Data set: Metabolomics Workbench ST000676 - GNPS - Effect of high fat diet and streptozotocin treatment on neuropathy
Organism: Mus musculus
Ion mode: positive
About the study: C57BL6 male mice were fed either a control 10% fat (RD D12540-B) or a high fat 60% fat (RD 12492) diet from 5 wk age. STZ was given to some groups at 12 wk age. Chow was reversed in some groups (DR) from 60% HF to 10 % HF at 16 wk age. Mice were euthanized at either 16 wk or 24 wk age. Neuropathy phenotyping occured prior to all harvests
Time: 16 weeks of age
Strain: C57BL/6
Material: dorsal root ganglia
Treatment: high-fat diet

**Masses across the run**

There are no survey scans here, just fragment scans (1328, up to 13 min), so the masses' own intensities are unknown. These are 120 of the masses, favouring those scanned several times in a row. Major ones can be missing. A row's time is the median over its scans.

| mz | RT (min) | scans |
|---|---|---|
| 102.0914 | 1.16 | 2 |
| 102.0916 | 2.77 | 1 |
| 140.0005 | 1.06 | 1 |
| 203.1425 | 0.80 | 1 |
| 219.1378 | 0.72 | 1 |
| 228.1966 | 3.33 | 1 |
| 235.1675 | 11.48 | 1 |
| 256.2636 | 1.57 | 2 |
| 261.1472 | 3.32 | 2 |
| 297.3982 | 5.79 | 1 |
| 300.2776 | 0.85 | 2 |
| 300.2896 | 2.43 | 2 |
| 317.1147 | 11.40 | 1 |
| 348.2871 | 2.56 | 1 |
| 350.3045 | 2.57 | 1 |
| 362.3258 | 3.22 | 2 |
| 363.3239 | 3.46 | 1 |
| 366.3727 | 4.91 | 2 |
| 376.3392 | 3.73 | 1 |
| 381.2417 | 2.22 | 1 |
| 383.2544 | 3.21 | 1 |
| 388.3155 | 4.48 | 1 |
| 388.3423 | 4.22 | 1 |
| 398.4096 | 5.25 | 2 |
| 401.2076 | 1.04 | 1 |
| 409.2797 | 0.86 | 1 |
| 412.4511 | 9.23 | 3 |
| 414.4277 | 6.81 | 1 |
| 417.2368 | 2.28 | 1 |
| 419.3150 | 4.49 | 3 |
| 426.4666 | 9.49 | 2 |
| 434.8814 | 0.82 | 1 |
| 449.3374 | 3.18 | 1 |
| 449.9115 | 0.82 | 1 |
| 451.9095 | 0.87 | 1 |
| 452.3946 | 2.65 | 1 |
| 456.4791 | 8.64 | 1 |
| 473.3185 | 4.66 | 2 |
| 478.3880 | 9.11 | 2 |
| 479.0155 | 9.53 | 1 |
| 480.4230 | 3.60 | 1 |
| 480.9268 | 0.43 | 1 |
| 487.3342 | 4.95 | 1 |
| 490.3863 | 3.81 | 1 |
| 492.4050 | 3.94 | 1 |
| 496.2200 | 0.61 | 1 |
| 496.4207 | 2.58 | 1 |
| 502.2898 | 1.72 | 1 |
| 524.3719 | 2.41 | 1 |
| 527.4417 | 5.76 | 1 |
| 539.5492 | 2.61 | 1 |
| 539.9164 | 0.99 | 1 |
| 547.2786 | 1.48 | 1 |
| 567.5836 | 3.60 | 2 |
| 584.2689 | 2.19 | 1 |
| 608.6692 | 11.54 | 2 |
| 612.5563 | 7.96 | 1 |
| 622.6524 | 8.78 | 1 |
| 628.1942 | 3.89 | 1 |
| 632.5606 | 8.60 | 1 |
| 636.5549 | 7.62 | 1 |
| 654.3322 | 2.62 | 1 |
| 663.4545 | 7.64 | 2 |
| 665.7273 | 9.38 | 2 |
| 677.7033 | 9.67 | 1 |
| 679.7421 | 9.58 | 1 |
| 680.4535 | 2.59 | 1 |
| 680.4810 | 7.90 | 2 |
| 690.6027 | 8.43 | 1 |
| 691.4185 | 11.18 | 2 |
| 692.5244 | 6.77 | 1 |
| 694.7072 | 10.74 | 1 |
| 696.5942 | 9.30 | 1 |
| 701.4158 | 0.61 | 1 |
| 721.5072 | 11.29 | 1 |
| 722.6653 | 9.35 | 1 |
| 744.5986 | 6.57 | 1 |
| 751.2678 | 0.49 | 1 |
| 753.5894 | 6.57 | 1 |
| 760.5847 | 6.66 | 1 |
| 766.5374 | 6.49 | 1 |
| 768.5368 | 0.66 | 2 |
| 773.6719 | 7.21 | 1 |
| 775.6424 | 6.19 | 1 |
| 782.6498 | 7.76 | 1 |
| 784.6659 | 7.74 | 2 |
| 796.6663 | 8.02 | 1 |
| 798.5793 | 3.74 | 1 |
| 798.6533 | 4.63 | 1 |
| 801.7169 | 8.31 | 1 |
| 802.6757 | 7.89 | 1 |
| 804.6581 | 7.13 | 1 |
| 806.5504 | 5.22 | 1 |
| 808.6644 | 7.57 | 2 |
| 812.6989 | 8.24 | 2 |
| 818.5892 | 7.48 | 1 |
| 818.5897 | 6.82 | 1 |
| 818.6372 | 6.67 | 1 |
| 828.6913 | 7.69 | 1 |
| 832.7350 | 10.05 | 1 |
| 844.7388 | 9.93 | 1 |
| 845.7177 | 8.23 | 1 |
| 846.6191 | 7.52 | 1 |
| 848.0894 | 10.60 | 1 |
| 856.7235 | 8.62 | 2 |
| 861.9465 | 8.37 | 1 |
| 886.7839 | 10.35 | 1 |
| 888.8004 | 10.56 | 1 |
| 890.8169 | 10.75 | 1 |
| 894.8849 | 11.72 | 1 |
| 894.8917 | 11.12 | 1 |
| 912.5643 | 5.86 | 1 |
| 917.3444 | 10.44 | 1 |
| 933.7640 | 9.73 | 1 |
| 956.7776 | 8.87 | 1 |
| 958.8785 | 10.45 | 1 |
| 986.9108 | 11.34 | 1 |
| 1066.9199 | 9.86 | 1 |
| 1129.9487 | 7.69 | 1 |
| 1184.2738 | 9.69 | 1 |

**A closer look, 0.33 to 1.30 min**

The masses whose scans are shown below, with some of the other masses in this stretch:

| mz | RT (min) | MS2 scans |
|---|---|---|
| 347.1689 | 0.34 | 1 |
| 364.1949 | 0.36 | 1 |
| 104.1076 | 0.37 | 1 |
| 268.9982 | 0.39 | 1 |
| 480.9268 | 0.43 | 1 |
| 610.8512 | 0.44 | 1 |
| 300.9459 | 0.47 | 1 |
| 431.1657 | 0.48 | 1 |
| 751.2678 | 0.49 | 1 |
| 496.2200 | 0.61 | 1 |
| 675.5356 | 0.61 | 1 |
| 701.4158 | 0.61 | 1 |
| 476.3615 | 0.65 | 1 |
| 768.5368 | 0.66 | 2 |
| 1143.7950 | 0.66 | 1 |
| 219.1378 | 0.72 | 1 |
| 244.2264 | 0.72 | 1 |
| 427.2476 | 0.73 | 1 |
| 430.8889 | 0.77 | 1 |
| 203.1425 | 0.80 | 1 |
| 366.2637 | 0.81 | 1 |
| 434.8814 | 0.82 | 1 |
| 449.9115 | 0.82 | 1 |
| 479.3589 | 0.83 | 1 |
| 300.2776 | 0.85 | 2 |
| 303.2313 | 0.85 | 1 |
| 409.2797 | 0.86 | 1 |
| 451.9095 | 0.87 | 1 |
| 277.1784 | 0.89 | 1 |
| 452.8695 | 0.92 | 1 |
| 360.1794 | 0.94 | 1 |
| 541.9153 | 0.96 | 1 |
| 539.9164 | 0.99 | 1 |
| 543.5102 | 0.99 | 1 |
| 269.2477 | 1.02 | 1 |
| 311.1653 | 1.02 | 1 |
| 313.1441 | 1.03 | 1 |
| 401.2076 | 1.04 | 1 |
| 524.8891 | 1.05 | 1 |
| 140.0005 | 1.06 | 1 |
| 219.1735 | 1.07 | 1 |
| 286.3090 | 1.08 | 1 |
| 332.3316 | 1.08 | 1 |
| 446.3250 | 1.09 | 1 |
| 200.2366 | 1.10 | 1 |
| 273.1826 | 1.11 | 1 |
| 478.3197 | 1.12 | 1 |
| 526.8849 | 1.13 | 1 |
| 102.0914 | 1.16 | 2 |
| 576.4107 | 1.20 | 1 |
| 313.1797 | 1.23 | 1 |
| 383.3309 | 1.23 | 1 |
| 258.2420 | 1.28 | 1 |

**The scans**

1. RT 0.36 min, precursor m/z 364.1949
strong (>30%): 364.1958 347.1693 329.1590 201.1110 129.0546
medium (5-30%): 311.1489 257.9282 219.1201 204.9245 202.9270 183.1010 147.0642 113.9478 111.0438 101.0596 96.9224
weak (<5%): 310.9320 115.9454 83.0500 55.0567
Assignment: Losses from the precursor: NH3 to 347.1693, H2O + NH3 to 329.1590. Formula candidates: C16H30NO8+ 0.57. The first would be C16H26O8 as [M+NH4]+. Assuming C16H30NO8+: peaks explained: 347.1693 C16H27O8+, 329.1590 C16H25O7+, 311.1489 C16H23O6+, 201.1110 C10H17O4+, 183.1010 C10H15O3+, 147.0642 C6H11O4+, 129.0546 C6H9O3+, 111.0438 C6H7O2+, 101.0596 C5H9O2+.

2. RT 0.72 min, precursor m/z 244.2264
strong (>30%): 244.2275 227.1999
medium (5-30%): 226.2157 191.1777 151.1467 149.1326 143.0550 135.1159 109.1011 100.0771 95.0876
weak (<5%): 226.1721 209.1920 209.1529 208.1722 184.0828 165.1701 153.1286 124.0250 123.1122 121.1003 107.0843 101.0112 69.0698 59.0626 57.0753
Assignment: Likely formula C14H29NO2 ([M+H]+, ion C14H30NO2+).

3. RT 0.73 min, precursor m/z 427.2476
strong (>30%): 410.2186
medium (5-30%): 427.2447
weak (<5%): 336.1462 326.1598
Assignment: Formula candidates: C25H32N4NaO+ 0.15.

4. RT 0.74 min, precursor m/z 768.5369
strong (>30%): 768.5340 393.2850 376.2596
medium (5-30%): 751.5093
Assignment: Tentatively CC(C)(C)C(=O)Nc1cc(NC(=O)C(C)(C)C)cc(NC(=O)C(C)(C)C)c1 (C21H33N3O3, [2M+NH4]+). This ion alone may not settle the call. Confidence 0.52.
Peak formulas, by exact mass: 376.2596 = C21H34N3O3+; 393.2850 = C21H37N4O3+; 751.5093 = C42H67N6O6+ loss of NH3; 768.5340 = C42H70N7O6+ precursor

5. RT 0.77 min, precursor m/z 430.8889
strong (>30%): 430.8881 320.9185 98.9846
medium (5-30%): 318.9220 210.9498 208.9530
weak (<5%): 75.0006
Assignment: Reads as inorganic or metal-containing ion. Confidence 0.80.

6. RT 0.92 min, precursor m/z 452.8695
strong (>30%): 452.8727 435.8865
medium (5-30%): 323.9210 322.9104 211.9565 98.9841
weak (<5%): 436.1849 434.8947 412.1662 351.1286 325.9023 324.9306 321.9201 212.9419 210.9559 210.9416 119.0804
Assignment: Reads as inorganic or metal-containing ion. Confidence 0.80.

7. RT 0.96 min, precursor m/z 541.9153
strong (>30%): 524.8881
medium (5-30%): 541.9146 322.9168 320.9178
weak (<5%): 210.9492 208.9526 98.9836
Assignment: Reads as inorganic or metal-containing ion. Confidence 0.80.

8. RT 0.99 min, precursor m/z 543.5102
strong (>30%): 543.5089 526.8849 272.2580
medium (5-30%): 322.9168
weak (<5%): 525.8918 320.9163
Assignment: Tentative composition C32H67N2O4+. This ion alone may not settle the call. Confidence 0.73.
Peak formulas, by exact mass: 272.2580 = C16H34NO2+; 543.5089 = C32H67N2O4+ precursor

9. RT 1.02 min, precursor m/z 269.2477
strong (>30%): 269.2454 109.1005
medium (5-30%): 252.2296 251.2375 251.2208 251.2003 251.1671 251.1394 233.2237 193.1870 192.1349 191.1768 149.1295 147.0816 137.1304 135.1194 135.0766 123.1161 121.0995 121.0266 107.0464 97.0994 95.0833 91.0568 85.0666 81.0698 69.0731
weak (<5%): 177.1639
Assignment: The ion is C17H33O2+.

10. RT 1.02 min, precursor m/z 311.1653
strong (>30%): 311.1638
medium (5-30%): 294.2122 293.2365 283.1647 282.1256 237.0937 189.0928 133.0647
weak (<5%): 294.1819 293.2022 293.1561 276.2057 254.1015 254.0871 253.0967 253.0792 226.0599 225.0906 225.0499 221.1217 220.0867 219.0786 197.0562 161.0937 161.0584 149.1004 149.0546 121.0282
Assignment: Tentative composition C20H23O3+. A better scan would help confirm this.

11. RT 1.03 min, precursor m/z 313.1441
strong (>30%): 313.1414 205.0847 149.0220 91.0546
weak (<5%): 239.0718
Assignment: [M+H]+ of C19H20O4; probably Benzyl butyl phthalate, CCCCOC(=O)c1ccccc1C(=O)OCc1ccccc1 or a near isomer. Confidence 0.72.
Peak formulas, by exact mass: 91.0546 = C7H7+; 205.0847 = C12H13O3+ loss of C7H8O; 313.1414 = C19H21O4+ precursor

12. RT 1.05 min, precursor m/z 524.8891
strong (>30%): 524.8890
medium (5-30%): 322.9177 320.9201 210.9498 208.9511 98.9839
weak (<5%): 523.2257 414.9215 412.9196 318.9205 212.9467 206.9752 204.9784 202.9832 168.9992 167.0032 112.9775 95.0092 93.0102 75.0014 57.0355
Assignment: Reads as inorganic or metal-containing ion. Confidence 0.80.

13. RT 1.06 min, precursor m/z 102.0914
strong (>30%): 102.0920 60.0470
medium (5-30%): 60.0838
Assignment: Tentative composition C5H12NO+.

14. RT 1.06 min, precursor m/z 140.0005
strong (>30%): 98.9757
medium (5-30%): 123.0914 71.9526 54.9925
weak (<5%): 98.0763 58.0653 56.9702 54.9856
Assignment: Reads as inorganic or metal-containing ion. Confidence 0.80.

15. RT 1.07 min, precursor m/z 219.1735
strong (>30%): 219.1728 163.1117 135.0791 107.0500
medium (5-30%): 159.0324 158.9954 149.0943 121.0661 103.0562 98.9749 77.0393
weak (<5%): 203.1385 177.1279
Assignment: Losses from the precursor: C4H8 to 163.1117. Low-mass fragments fit 107.0500 C7H7O+, 77.0393 C6H5+.

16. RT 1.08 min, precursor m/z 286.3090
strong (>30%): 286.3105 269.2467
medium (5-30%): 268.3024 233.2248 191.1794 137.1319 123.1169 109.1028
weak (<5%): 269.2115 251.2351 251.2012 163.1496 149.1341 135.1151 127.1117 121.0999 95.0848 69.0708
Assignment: Not annotated.

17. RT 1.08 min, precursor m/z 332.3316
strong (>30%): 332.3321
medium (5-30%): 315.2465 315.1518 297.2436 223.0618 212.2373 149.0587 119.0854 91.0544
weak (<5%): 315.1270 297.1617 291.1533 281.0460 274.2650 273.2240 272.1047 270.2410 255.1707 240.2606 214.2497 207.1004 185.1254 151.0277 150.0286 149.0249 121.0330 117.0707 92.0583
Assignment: [M]+ of C23H42N; a weak lead is dodecyl-[(4-ethylphenyl)methyl]-dimethylazanium, CCCCCCCCCCCC[N+](C)(C)Cc1ccc(CC)cc1 or something close to it.

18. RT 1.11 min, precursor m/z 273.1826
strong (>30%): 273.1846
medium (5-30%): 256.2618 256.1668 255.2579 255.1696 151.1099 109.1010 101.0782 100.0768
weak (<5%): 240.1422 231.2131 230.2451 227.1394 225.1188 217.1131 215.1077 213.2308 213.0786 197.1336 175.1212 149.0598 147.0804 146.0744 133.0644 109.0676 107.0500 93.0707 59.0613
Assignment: Low-mass fragments fit 109.1010 C8H13+, 107.0500 C7H7O+, 93.0707 C7H9+.

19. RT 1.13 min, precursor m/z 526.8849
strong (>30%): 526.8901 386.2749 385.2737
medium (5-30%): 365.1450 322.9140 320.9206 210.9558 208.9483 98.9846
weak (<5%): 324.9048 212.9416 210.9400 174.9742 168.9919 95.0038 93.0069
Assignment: Reads as inorganic or metal-containing ion. A better scan would help confirm this. Confidence 0.72.

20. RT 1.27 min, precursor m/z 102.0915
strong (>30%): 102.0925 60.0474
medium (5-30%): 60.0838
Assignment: Tentative composition C5H12NO+.

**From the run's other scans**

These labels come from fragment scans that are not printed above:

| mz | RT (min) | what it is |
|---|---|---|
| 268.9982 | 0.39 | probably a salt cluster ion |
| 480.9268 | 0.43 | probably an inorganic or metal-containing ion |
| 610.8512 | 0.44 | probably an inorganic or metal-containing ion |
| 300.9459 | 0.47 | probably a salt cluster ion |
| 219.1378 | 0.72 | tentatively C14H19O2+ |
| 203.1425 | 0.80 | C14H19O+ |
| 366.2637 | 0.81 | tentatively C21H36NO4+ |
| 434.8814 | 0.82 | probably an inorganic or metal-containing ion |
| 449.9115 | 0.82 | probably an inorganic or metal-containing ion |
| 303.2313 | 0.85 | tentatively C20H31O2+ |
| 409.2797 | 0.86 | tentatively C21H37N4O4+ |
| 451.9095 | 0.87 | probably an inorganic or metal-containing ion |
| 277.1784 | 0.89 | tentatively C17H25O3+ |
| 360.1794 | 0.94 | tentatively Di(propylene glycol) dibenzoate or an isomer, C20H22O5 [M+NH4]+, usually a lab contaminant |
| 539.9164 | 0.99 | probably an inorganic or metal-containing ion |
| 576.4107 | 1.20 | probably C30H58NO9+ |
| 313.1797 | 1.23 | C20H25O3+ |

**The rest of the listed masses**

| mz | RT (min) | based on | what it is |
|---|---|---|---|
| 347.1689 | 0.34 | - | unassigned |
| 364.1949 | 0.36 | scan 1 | unassigned |
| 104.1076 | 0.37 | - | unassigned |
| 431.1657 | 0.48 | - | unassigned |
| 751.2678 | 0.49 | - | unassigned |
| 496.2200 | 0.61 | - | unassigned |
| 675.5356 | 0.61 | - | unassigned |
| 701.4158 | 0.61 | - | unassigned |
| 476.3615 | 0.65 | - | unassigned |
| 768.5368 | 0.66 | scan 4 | tentatively CC(C)(C)C(=O)Nc1cc(NC(=O)C(C)(C)C)cc(NC(=O)C(C)(C)C)c1, C21H33N3O3 [2M+NH4]+, usually a lab contaminant |
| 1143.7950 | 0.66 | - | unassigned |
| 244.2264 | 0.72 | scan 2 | probably C14H29NO2 [M+H]+ |
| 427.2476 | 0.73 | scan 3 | unassigned |
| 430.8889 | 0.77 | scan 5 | probably an inorganic or metal-containing ion |
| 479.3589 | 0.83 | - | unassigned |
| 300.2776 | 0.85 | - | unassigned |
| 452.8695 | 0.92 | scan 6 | probably an inorganic or metal-containing ion |
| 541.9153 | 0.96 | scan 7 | probably an inorganic or metal-containing ion |
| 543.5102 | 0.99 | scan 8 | tentatively C32H67N2O4+ |
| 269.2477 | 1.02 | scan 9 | probably C17H33O2+ |
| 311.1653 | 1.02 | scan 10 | tentatively C20H23O3+ |
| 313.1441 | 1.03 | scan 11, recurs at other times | likely Benzyl butyl phthalate or an isomer, C19H20O4 [M+H]+, usually a lab contaminant (perhaps background, or a peak's tail) |
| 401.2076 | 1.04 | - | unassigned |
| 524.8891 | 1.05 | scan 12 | probably an inorganic or metal-containing ion |
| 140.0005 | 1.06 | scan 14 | probably an inorganic or metal-containing ion |
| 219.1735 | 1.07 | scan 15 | unassigned |
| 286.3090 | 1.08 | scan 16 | unassigned |
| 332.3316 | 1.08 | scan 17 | tentatively dodecyl-[(4-ethylphenyl)methyl]-dimethylazanium or an isomer, C23H42N [M]+, usually a lab contaminant |
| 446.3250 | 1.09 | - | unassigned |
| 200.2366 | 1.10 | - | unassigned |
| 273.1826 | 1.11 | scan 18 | unassigned |
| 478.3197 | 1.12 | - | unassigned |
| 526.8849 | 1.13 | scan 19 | probably an inorganic or metal-containing ion |
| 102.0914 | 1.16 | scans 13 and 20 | tentatively C5H12NO+ |
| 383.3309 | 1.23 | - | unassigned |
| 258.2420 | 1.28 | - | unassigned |